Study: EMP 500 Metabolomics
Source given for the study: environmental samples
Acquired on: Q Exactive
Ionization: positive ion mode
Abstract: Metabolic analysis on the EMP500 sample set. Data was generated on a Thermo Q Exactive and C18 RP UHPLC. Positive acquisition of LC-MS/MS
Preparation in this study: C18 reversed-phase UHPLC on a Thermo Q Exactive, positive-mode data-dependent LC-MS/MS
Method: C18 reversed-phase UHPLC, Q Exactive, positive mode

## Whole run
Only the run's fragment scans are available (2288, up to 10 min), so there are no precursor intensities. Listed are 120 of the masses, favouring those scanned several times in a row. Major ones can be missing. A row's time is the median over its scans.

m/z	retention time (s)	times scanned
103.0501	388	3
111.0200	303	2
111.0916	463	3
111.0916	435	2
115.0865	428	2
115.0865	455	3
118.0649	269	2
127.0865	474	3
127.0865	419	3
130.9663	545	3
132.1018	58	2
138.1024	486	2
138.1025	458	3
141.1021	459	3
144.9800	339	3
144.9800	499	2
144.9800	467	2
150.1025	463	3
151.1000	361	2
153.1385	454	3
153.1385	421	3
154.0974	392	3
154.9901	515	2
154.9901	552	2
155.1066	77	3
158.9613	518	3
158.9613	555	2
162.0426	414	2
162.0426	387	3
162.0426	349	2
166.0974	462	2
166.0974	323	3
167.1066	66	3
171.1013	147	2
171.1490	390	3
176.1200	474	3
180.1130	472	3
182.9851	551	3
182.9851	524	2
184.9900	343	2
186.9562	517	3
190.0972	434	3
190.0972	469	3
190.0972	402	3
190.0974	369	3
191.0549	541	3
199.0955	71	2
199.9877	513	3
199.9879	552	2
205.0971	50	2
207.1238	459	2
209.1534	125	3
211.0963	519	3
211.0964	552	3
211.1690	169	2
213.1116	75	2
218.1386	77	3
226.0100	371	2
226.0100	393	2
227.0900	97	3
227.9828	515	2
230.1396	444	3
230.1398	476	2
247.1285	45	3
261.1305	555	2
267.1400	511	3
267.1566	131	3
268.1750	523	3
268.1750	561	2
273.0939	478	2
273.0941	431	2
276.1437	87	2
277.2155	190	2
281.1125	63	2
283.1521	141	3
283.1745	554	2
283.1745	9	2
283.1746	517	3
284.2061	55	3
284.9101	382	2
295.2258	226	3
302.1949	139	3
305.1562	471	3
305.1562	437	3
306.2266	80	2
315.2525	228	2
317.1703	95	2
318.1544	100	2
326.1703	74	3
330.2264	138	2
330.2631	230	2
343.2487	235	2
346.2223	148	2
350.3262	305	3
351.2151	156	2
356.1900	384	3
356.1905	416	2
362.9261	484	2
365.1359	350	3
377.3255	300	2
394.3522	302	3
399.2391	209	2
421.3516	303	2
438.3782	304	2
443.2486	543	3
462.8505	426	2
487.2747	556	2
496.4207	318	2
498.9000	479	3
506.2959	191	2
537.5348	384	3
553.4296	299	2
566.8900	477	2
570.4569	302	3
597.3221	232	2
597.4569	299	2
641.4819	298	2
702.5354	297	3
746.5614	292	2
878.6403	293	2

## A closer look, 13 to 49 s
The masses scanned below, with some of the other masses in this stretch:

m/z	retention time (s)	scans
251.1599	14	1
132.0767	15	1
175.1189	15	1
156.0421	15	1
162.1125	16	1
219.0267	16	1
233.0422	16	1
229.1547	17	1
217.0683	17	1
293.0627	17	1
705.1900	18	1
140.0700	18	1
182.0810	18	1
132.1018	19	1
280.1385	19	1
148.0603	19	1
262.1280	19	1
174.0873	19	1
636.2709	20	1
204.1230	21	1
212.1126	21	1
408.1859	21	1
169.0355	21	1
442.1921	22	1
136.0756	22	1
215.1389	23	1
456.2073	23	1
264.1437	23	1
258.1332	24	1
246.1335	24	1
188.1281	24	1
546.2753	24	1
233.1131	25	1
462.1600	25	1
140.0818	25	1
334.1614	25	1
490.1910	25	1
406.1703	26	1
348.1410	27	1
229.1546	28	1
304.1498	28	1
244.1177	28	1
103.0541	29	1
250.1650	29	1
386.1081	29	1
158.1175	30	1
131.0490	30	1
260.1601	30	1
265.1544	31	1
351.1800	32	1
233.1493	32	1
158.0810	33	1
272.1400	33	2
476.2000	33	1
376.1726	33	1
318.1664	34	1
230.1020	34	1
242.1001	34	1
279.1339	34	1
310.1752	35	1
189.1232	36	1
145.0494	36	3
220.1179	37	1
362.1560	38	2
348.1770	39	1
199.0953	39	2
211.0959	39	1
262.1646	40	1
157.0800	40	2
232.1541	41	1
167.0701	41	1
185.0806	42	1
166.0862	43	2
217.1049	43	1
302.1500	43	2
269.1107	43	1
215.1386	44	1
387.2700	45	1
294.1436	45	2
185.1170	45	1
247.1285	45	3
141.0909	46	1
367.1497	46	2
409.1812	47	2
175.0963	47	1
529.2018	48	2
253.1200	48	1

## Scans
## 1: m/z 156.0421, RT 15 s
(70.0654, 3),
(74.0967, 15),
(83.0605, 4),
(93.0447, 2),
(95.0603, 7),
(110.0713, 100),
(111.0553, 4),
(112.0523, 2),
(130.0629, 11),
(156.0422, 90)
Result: Ion formula probably C3H11NO4P+. A better scan would help confirm this. Much of the strong signal is not assigned to this ion.

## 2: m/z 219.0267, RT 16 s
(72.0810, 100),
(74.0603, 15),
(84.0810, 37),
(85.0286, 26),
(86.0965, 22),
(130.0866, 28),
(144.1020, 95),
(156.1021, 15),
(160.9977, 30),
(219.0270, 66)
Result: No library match. Formula: undetermined. Fragments with one fitting formula: 85.0286 C4H5O2+, 74.0603 C3H8NO+.

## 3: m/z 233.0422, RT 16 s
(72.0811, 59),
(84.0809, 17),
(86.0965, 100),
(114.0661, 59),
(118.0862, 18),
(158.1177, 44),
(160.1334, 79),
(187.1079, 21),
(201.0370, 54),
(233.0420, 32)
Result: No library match. Formula: undetermined. Fragments with one fitting formula: 114.0661 C4H8N3O+, 84.0809 C5H10N+, 72.0811 C4H10N+.

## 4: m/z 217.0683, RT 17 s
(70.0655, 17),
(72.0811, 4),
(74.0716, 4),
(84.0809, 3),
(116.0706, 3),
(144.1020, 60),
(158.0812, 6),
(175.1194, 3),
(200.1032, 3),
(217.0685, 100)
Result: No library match. Formula: undetermined. Fragments with one fitting formula: 74.0716 C2H8N3+, 70.0655 C4H8N+.

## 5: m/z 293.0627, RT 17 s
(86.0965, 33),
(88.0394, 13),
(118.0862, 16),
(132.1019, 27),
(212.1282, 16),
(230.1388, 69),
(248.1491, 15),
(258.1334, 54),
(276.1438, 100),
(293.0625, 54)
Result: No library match. Formula: undetermined. Fragments with one fitting formula: 132.1019 C6H14NO2+, 118.0862 C5H12NO2+, 88.0394 C3H6NO2+, 86.0965 C5H12N+.

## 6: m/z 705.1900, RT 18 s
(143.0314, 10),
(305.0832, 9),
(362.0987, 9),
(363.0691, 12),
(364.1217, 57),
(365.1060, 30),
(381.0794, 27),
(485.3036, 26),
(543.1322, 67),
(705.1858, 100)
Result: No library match. Formula: undetermined.

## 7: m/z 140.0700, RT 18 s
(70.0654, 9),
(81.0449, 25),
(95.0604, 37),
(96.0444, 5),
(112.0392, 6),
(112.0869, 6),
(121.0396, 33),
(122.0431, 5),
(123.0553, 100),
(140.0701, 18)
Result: Ion formula C7H10NO2+; adduct and structure open. A better scan would help confirm this. Much of the strong signal is not assigned to this ion.

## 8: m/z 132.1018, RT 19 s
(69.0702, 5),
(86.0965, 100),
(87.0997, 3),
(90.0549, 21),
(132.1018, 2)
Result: [M+H]+ of C6H13NO2; a weak lead is Leucine, CC(C)CC(N)C(=O)O or something close to it. Likely class: Carboxylic acids and derivatives.
Peak assignments: 69.0702 C5H9+ loss of CH5NO2; 86.0965 C5H12N+ loss of CH2O2; 90.0549 C3H8NO2+ loss of C3H6; 132.1018 precursor

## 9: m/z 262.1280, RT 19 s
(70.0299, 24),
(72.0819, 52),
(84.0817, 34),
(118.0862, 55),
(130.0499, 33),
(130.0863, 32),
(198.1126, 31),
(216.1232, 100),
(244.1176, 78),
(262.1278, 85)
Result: Ion formula C11H20NO6+; adduct and structure open. Likely class: Carboxylic acids and derivatives. A better scan would help confirm this.
Peak assignments: 84.0817 C5H10N+; 118.0862 C5H12NO2+; 130.0499 C5H8NO3+; 130.0863 C6H12NO2+; 198.1126 C10H16NO3+ loss of CH2O2 + H2O; 216.1232 C10H18NO4+ loss of CH2O2; 244.1176 C11H18NO5+ loss of H2O; 262.1278 precursor

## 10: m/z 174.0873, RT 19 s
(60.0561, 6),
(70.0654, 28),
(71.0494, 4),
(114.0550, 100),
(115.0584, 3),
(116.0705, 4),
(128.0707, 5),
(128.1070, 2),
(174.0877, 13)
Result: [M+H]+ of C6H11N3O3; best candidate, uncertain: 2-oxoarginine, N=C(N)NCCCC(=O)C(=O)O. Likely class: Carboxylic acids and derivatives.
Peak assignments: 70.0654 C4H8N+; 114.0550 C5H8NO2+ loss of CH4N2O; 174.0877 precursor
Possible structures for C6H11N3O3 [M+H]+ (probability): 2-oxoarginine, N=C(N)NCCCC(=O)C(=O)O, p=0.70; none of these, p=0.30

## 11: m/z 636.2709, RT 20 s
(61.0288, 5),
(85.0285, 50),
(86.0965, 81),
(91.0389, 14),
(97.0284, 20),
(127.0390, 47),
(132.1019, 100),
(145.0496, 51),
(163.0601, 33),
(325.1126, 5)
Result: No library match. Formula: undetermined. Fragments with one fitting formula: 163.0601 C6H11O5+, 145.0496 C6H9O4+, 132.1019 C6H14NO2+, 127.0390 C6H7O3+, 97.0284 C5H5O2+, 91.0389 C3H7O3+, 86.0965 C5H12N+, 85.0285 C4H5O2+, 61.0288 C2H5O2+.

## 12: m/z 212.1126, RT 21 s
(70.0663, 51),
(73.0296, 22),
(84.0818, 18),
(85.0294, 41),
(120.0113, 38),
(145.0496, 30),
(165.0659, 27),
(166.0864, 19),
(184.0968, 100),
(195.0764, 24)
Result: Ion formula C7H18NO6+; adduct and structure open. A better scan would help confirm this.

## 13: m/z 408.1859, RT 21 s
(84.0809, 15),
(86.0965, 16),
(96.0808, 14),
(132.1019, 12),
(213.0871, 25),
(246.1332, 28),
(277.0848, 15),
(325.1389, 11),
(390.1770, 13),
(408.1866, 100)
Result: Ion formula probably C17H30NO10+.
Peak assignments: 84.0809 C5H10N+; 86.0965 C5H12N+; 96.0808 C6H10N+; 132.1019 C6H14NO2+; 246.1332 C11H20NO5+; 390.1770 C17H28NO9+ loss of H2O; 408.1866 precursor
Possible structures for C17H29NO10 [M+H]+ (probability): CCC(C)(C#N)C1OC(COC2OC(CO)C(O)C(O)C2O)C(O)C(O)C1O, p=0.05; CCCCN1C(=O)C2C(O)C(OC3OC(CO)C(O)C(O)C3O)C(CO)OC21, p=0.05; none of these, p=0.90

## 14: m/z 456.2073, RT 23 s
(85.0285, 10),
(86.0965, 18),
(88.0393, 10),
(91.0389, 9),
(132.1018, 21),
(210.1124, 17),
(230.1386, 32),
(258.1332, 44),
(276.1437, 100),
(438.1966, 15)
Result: Ion formula C18H34NO12+; adduct and structure open.
Peak assignments: 85.0285 C4H5O2+; 86.0965 C5H12N+; 88.0393 C3H6NO2+; 91.0389 C3H7O3+; 132.1018 C6H14NO2+; 210.1124 C11H16NO3+; 230.1386 C11H20NO4+; 258.1332 C12H20NO5+; 276.1437 C12H22NO6+; 438.1966 C18H32NO11+ loss of H2O

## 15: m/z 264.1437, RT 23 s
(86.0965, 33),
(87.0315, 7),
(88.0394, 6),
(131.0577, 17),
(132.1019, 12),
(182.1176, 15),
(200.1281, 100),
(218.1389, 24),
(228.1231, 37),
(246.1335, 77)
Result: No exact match. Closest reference: a known compound, CC(C)CC(NC(C=O)C(O)C(O)C(O)CO)C(=O)O ([M+H]+ 294.1547), shifted by -30.0106 (-CH2O). Formula C11H21NO6, [M+H]+. The link is tentative.
Peak assignments: 86.0965 C5H12N+; 88.0394 C3H6NO2+; 132.1019 C6H14NO2+; 182.1176 C10H16NO2+; 200.1281 C10H18NO3+ loss of CH2O2 + H2O; 218.1389 C10H20NO4+ loss of CH2O2; 228.1231 C11H18NO4+ loss of 2 H2O; 246.1335 C11H20NO5+ loss of H2O

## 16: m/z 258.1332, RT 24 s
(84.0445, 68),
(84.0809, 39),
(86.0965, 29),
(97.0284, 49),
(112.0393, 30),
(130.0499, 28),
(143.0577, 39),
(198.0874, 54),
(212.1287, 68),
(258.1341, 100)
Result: Ion C12H20NO5+, likely [M+H]+ of C12H19NO5; structure open. Likely class: Carboxylic acids and derivatives.
Peak assignments: 84.0445 C4H6NO+; 84.0809 C5H10N+; 86.0965 C5H12N+; 97.0284 C5H5O2+; 112.0393 C5H6NO2+; 130.0499 C5H8NO3+; 212.1287 C11H18NO3+ loss of CH2O2; 258.1341 precursor

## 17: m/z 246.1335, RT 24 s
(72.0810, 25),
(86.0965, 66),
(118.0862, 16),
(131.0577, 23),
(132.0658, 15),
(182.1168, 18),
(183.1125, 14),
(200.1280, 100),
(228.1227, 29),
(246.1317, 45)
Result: Elutes with scan 15, and together they fit one molecule, C11H21NO6, as [M+H]+ there and [M+H-H2O]+ here. That would make the ion C11H20NO5+.
Peak assignments: 72.0810 C4H10N+; 86.0965 C5H12N+; 118.0862 C5H12NO2+; 132.0658 C5H10NO3+; 182.1168 C10H16NO2+ loss of CH2O2 + H2O; 200.1280 C10H18NO3+ loss of CH2O2; 228.1227 C11H18NO4+ loss of H2O; 246.1317 precursor

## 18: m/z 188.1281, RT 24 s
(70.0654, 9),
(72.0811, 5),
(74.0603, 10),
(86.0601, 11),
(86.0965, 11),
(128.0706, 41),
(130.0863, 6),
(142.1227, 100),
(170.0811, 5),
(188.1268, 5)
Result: Ion C9H18NO3+, likely [M+H]+ of C9H17NO3; structure open. Likely class: Carboxylic acids and derivatives.
Peak assignments: 70.0654 C4H8N+; 72.0811 C4H10N+; 74.0603 C3H8NO+; 86.0601 C4H8NO+; 86.0965 C5H12N+; 128.0706 C6H10NO2+ loss of C3H8O; 130.0863 C6H12NO2+ loss of C3H6O; 142.1227 C8H16NO+ loss of CH2O2; 188.1268 precursor
Possible structures for C9H17NO3 [M+H]+ (probability): 4-methyl-2-(propanoylamino)pentanoic acid, CCC(=O)NC(CC(C)C)C(=O)O, p=0.05; 4-methyl-2-(2-oxopropylamino)pentanoic acid, CC(=O)CNC(CC(C)C)C(=O)O, p=0.05; 3-methyl-2-(propanoylamino)pentanoic acid, CCC(=O)NC(C(=O)O)C(C)CC (in silico), p=0.04; none of these, p=0.86

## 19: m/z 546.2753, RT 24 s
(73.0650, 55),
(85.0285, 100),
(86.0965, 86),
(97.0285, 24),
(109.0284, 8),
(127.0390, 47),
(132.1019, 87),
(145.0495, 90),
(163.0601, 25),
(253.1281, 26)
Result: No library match. Formula: undetermined. Fragments with one fitting formula: 163.0601 C6H11O5+, 145.0495 C6H9O4+, 132.1019 C6H14NO2+, 127.0390 C6H7O3+, 109.0284 C6H5O2+, 97.0285 C5H5O2+, 86.0965 C5H12N+, 85.0285 C4H5O2+, 73.0650 C4H9O+.

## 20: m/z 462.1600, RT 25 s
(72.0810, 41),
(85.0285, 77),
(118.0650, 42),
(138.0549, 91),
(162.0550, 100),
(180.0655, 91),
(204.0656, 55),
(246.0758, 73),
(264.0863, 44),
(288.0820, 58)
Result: [M+H]+ of C19H27NO12; a weak lead is O=C(O)c1ccc(NC2OC(CO)C(OC3OC(CO)C(O)C(O)C3O)C(O)C2O)cc1 or something close to it.
Peak assignments: 72.0810 C4H10N+; 85.0285 C4H5O2+; 118.0650 C8H8N+; 138.0549 C7H8NO2+; 162.0550 C9H8NO2+; 180.0655 C9H10NO3+; 204.0656 C11H10NO3+; 246.0758 C13H12NO4+; 264.0863 C13H14NO5+
Possible structures for C19H27NO12 [M+H]+ (probability): O=C(O)c1ccc(NC2OC(CO)C(OC3OC(CO)C(O)C(O)C3O)C(O)C2O)cc1, p=0.35; O=C(O)c1ccc(NC2OC(CO)C(O)C(O)C2OC2OC(CO)C(O)C(O)C2O)cc1 (in silico), p=0.04; O=C(O)c1ccccc1NC1OC(CO)C(OC2OC(CO)C(O)C(O)C2O)C(O)C1O, p=0.04; none of these, p=0.57

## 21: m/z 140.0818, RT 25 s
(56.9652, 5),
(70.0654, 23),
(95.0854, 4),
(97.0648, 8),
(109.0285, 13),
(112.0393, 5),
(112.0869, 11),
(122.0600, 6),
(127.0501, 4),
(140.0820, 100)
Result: Ion C6H10N3O+, likely [M+H]+ of C6H9N3O; structure open.

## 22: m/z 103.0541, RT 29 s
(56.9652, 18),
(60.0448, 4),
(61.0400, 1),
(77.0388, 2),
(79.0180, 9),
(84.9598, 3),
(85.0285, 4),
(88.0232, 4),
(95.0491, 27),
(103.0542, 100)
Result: Ion formula C8H7+; adduct and structure open. A better scan would help confirm this.

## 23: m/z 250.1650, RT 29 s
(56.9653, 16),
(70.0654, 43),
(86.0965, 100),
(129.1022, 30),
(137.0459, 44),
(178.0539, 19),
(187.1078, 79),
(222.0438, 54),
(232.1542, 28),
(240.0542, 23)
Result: Ion formula probably C11H24NO5+. A better scan would help confirm this.

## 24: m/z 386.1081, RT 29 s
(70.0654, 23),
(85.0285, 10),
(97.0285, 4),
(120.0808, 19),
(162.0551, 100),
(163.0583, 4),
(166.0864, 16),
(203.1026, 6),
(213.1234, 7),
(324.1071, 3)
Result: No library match. Formula: undetermined. Fragments with one fitting formula: 166.0864 C9H12NO2+, 120.0808 C8H10N+, 85.0285 C4H5O2+, 70.0654 C4H8N+.

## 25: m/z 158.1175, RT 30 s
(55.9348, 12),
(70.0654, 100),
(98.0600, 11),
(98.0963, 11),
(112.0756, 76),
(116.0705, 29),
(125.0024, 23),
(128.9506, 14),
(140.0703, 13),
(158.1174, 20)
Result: Ion C8H16NO2+, likely [M+H]+ of C8H15NO2; structure open.
Peak assignments: 70.0654 C4H8N+ loss of C4H8O2; 98.0600 C5H8NO+ loss of C3H8O; 98.0963 C6H12N+ loss of C2H4O2; 112.0756 C6H10NO+ loss of C2H6O; 116.0705 C5H10NO2+ loss of C3H6; 158.1174 precursor

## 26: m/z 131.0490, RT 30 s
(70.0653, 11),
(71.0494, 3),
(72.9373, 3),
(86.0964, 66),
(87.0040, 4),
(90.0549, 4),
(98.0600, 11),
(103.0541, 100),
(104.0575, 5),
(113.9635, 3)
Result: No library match. Formula: undetermined. Losses from the precursor: CO to 103.0541. Fragments with one fitting formula: 103.0541 C8H7+, 70.0653 C4H8N+.

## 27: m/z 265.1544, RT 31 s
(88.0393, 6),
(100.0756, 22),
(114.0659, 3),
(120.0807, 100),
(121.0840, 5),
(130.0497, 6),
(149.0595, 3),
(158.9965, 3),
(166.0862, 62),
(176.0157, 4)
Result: [M+H]+ of C14H20N2O3; a weak lead is 2-(5-aminopentanoylamino)-3-phenylpropanoic acid, NCCCCC(=O)NC(Cc1ccccc1)C(=O)O or something close to it. Likely class: Carboxylic acids and derivatives.
Peak assignments: 88.0393 C3H6NO2+; 100.0756 C5H10NO+; 120.0807 C8H10N+; 130.0497 C5H8NO3+; 166.0862 C9H12NO2+ loss of C5H9NO
Possible structures for C14H20N2O3 [M+H]+ (probability): 2-(5-aminopentanoylamino)-3-phenylpropanoic acid, NCCCCC(=O)NC(Cc1ccccc1)C(=O)O, p=0.24; 2-(4-aminopentanoylamino)-3-phenylpropanoic acid, CC(N)CCC(=O)NC(Cc1ccccc1)C(=O)O, p=0.11; 2-[(4-amino-2-methylbutanoyl)amino]-3-phenylpropanoic acid, CC(CCN)C(=O)NC(Cc1ccccc1)C(=O)O, p=0.04; none of these, p=0.61

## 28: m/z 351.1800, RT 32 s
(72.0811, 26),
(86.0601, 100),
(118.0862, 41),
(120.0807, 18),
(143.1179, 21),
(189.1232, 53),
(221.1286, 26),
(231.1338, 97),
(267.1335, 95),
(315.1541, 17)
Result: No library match. Formula: undetermined. Fragments with one fitting formula: 143.1179 C7H15N2O+, 120.0807 C8H10N+, 118.0862 C5H12NO2+, 86.0601 C4H8NO+, 72.0811 C4H10N+.

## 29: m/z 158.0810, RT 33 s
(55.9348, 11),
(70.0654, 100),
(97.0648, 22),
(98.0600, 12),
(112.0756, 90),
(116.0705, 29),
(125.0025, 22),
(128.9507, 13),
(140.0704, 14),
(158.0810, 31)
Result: [M+H]+ of C7H11NO3; best candidate, uncertain: N-acetylproline, CC(=O)N1CCCC1C(=O)O.
Peak assignments: 70.0654 C4H8N+ loss of C3H4O3; 97.0648 C6H9O+ loss of CH3NO2; 98.0600 C5H8NO+ loss of C2H4O2; 112.0756 C6H10NO+ loss of CH2O2; 116.0705 C5H10NO2+ loss of C2H2O; 140.0704 C7H10NO2+ loss of H2O; 158.0810 precursor
Possible structures for C7H11NO3 [M+H]+ (probability): N-acetylproline, CC(=O)N1CCCC1C(=O)O, p=0.69; none of these, p=0.31

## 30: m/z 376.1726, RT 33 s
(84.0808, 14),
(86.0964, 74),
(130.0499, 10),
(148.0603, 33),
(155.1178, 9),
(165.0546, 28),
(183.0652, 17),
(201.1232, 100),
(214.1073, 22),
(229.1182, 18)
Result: Ion C15H26N3O8+, likely [M+H]+ of C15H25N3O8; structure open.
Peak assignments: 84.0808 C5H10N+; 86.0964 C5H12N+; 130.0499 C5H8NO3+; 148.0603 C5H10NO4+; 155.1178 C8H15N2O+; 165.0546 C9H9O3+; 183.0652 C9H11O4+; 201.1232 C9H17N2O3+; 214.1073 C10H16NO4+; 229.1182 C10H17N2O4+
Possible structures for C15H25N3O8 [M+H]+ (probability): Asp-Ile-Glu, CCC(C)C(NC(=O)C(N)CC(=O)O)C(=O)NC(CCC(=O)O)C(=O)O, p=0.11; Asp-Leu-Glu, CC(C)CC(NC(=O)C(N)CC(=O)O)C(=O)NC(CCC(=O)O)C(=O)O, p=0.09; CC(C)CC(NC(=O)CC(N)C(=O)O)C(=O)NC(CCC(=O)O)C(=O)O (in silico), p=0.04; none of these, p=0.76

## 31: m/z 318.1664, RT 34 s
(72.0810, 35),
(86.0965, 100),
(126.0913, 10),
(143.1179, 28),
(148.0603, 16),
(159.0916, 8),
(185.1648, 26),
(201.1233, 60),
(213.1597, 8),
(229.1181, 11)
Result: Ion C13H24N3O6+, likely [M+H]+ of C13H23N3O6; structure open.
Peak assignments: 72.0810 C4H10N+; 86.0965 C5H12N+; 126.0913 C7H12NO+; 143.1179 C7H15N2O+; 148.0603 C5H10NO4+; 159.0916 C10H11N2+; 185.1648 C10H21N2O+; 201.1233 C9H17N2O3+; 213.1597 C11H21N2O2+; 229.1181 C10H17N2O4+ loss of C3H7NO2

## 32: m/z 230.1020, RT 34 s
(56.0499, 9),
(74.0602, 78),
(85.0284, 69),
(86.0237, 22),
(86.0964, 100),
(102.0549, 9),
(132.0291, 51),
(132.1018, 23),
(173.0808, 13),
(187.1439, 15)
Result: Ion formula C10H16NO5+; adduct and structure open.
Peak assignments: 56.0499 C3H6N+; 74.0602 C3H8NO+; 85.0284 C4H5O2+; 86.0237 C3H4NO2+; 86.0964 C5H12N+; 102.0549 C4H8NO2+; 132.0291 C4H6NO4+ loss of C6H10O; 132.1018 C6H14NO2+ loss of C4H2O3; 173.0808 C8H13O4+ loss of C2H3NO
Possible structures for C10H15NO5 [M+H]+ (probability): CCCC=CC(=O)NC(CC(=O)O)C(=O)O (in silico), p=0.12; none of these, p=0.88

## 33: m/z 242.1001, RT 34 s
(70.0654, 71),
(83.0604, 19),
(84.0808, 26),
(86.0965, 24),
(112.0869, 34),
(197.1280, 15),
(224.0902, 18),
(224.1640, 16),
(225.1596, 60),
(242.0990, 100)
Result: Ion formula C9H17NNaO5+; adduct and structure open. A better scan would help confirm this.

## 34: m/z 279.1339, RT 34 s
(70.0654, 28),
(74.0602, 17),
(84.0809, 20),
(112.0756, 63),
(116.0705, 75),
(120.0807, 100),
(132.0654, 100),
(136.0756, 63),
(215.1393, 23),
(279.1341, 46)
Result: Ion C14H19N2O4+, likely [M+H]+ of C14H18N2O4; structure open. Likely class: Carboxylic acids and derivatives.
Peak assignments: 70.0654 C4H8N+; 74.0602 C3H8NO+; 84.0809 C5H10N+; 112.0756 C6H10NO+; 116.0705 C5H10NO2+; 120.0807 C8H10N+; 132.0654 C5H10NO3+; 136.0756 C8H10NO+; 279.1341 precursor
Possible structures for C14H18N2O4 [M+H]+ (probability): NC(Cc1ccccc1)C(=O)N1CC(O)CC1C(=O)O, p=0.39; none of these, p=0.61

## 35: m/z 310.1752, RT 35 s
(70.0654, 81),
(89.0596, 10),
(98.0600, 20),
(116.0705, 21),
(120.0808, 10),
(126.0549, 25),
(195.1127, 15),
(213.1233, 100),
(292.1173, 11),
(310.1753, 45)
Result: [M+H]+ of C15H23N3O4; probably Pro-Pro-Pro, O=C(O)C1CCCN1C(=O)C1CCCN1C(=O)C1CCCN1 or a near isomer. Likely class: Polypeptides.
Peak assignments: 70.0654 C4H8N+; 98.0600 C5H8NO+; 116.0705 C5H10NO2+; 120.0808 C8H10N+; 126.0549 C6H8NO2+; 195.1127 C10H15N2O2+; 213.1233 C10H17N2O3+ loss of C5H7NO; 310.1753 precursor

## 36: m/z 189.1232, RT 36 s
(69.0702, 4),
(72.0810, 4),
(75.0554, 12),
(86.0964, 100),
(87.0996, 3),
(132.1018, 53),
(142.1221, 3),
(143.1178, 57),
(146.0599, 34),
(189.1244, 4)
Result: Ion formula C8H17N2O3+; adduct and structure open. Likely class: Carboxylic acids and derivatives.
Peak assignments: 69.0702 C5H9+; 72.0810 C4H10N+; 75.0554 C2H7N2O+; 86.0964 C5H12N+; 132.1018 C6H14NO2+ loss of C2H3NO; 143.1178 C7H15N2O+ loss of CH2O2; 189.1244 precursor

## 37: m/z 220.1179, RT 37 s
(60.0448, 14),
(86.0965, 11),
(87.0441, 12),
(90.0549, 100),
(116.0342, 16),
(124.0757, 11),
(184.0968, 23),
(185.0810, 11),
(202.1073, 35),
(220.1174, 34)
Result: Ion formula C9H18NO5+; adduct and structure open.
Peak assignments: 60.0448 C2H6NO+; 86.0965 C5H12N+; 87.0441 C4H7O2+; 90.0549 C3H8NO2+; 116.0342 C4H6NO3+; 124.0757 C7H10NO+; 184.0968 C9H14NO3+ loss of 2 H2O; 185.0810 C9H13O4+ loss of H2O + NH3; 202.1073 C9H16NO4+ loss of H2O; 220.1174 precursor

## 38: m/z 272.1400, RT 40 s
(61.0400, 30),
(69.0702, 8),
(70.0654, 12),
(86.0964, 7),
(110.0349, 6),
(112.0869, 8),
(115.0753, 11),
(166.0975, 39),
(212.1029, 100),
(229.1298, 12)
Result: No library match. Formula: undetermined. Fragments with one fitting formula: 166.0975 C8H12N3O+, 115.0753 C6H11O2+, 112.0869 C5H10N3+, 110.0349 C4H4N3O+, 86.0964 C5H12N+, 70.0654 C4H8N+, 69.0702 C5H9+.

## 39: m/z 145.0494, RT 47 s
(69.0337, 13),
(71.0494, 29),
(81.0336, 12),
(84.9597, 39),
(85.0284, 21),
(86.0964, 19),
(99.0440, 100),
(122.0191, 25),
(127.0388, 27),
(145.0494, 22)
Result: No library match. Formula: undetermined. Losses from the precursor: H2O to 127.0388, CH2O2 to 99.0440, C2H4O2 to 85.0284, C2H2O3 to 71.0494. Fragments with one fitting formula: 127.0388 C6H7O3+, 99.0440 C5H7O2+, 85.0284 C4H5O2+, 81.0336 C5H5O+, 71.0494 C4H7O+, 69.0337 C4H5O+.

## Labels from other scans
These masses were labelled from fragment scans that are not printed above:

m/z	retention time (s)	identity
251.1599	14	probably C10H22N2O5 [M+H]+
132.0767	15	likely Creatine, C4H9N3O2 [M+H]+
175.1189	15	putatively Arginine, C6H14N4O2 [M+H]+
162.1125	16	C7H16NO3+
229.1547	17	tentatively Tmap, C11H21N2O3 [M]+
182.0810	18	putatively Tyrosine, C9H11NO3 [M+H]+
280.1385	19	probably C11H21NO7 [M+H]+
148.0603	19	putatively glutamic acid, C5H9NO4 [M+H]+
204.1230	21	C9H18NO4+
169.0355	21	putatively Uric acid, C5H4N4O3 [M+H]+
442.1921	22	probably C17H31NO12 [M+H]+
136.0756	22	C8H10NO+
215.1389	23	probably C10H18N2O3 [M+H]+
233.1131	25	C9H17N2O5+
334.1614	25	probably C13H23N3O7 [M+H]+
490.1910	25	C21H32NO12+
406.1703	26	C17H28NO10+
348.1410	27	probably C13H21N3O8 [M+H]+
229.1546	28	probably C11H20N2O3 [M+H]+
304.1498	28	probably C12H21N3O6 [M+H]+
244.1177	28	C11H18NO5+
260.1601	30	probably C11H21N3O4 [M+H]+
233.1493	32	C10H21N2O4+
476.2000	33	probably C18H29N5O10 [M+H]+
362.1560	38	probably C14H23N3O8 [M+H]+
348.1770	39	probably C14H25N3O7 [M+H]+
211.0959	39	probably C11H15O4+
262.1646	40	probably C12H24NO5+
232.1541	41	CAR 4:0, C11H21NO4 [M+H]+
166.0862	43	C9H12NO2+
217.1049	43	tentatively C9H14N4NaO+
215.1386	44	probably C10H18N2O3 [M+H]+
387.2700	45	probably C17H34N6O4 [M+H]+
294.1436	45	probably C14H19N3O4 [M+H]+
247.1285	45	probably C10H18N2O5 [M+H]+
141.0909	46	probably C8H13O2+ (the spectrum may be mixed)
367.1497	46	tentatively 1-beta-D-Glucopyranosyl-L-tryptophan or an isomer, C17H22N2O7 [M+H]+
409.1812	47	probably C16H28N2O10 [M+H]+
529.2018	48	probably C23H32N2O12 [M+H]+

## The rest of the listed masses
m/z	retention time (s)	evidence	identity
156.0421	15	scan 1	tentatively C3H11NO4P+ (the spectrum may be mixed)
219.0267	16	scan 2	not assigned
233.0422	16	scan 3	not assigned
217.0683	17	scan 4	not assigned
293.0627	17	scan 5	not assigned
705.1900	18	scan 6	not assigned
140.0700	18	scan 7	probably C7H10NO2+ (the spectrum may be mixed)
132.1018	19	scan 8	tentatively Leucine or an isomer, C6H13NO2 [M+H]+
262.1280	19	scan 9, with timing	probably [M+H-H2O]+ of the molecule that gives 280.1385 (C11H21NO7)
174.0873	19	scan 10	tentatively 2-oxoarginine, C6H11N3O3 [M+H]+
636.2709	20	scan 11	not assigned
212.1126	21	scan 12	probably C7H18NO6+
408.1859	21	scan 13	tentatively C17H30NO10+
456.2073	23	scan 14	C18H34NO12+
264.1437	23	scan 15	probably C11H21NO6 [M+H]+
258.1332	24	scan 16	probably C12H19NO5 [M+H]+
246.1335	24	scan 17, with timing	probably [M+H-H2O]+ of the molecule that gives 264.1437 (C11H21NO6)
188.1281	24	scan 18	probably C9H17NO3 [M+H]+
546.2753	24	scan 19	not assigned
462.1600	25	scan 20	tentatively O=C(O)c1ccc(NC2OC(CO)C(OC3OC(CO)C(O)C(O)C3O)C(O)C2O)cc1 or an isomer, C19H27NO12 [M+H]+
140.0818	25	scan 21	probably C6H9N3O [M+H]+
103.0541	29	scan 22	probably C8H7+
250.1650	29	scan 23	tentatively C11H24NO5+
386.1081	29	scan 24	not assigned
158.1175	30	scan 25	probably C8H15NO2 [M+H]+
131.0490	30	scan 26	not assigned
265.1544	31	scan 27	tentatively 2-(5-aminopentanoylamino)-3-phenylpropanoic acid or an isomer, C14H20N2O3 [M+H]+
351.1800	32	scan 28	not assigned
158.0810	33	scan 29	tentatively N-acetylproline, C7H11NO3 [M+H]+
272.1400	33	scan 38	not assigned
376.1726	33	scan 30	probably C15H25N3O8 [M+H]+
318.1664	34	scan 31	probably C13H23N3O6 [M+H]+
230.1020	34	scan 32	C10H16NO5+
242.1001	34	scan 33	probably C9H17NNaO5+
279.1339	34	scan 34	probably C14H18N2O4 [M+H]+
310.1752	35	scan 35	likely Pro-Pro-Pro or an isomer, C15H23N3O4 [M+H]+
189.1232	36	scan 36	C8H17N2O3+
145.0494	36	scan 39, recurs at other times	not assigned (perhaps background, or a peak's tail)
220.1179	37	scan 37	C9H18NO5+
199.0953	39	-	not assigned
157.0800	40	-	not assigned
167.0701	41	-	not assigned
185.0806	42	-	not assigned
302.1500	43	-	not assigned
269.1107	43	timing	probably [M+Na]+ of the molecule that gives 247.1285 (C10H18N2O5)
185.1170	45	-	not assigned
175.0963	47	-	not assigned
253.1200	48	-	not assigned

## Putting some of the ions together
- At 19 s, 2 masses probably come from one molecule, C11H21NO7: 280.1385 [M+H]+ and 262.1280 [M+H-H2O]+.
- At 23 s, 2 masses probably come from one molecule, C11H21NO6: 264.1437 [M+H]+ and 246.1335 [M+H-H2O]+.
- At 45 s, 2 masses probably come from one molecule, C10H18N2O5: 247.1285 [M+H]+ and 269.1107 [M+Na]+.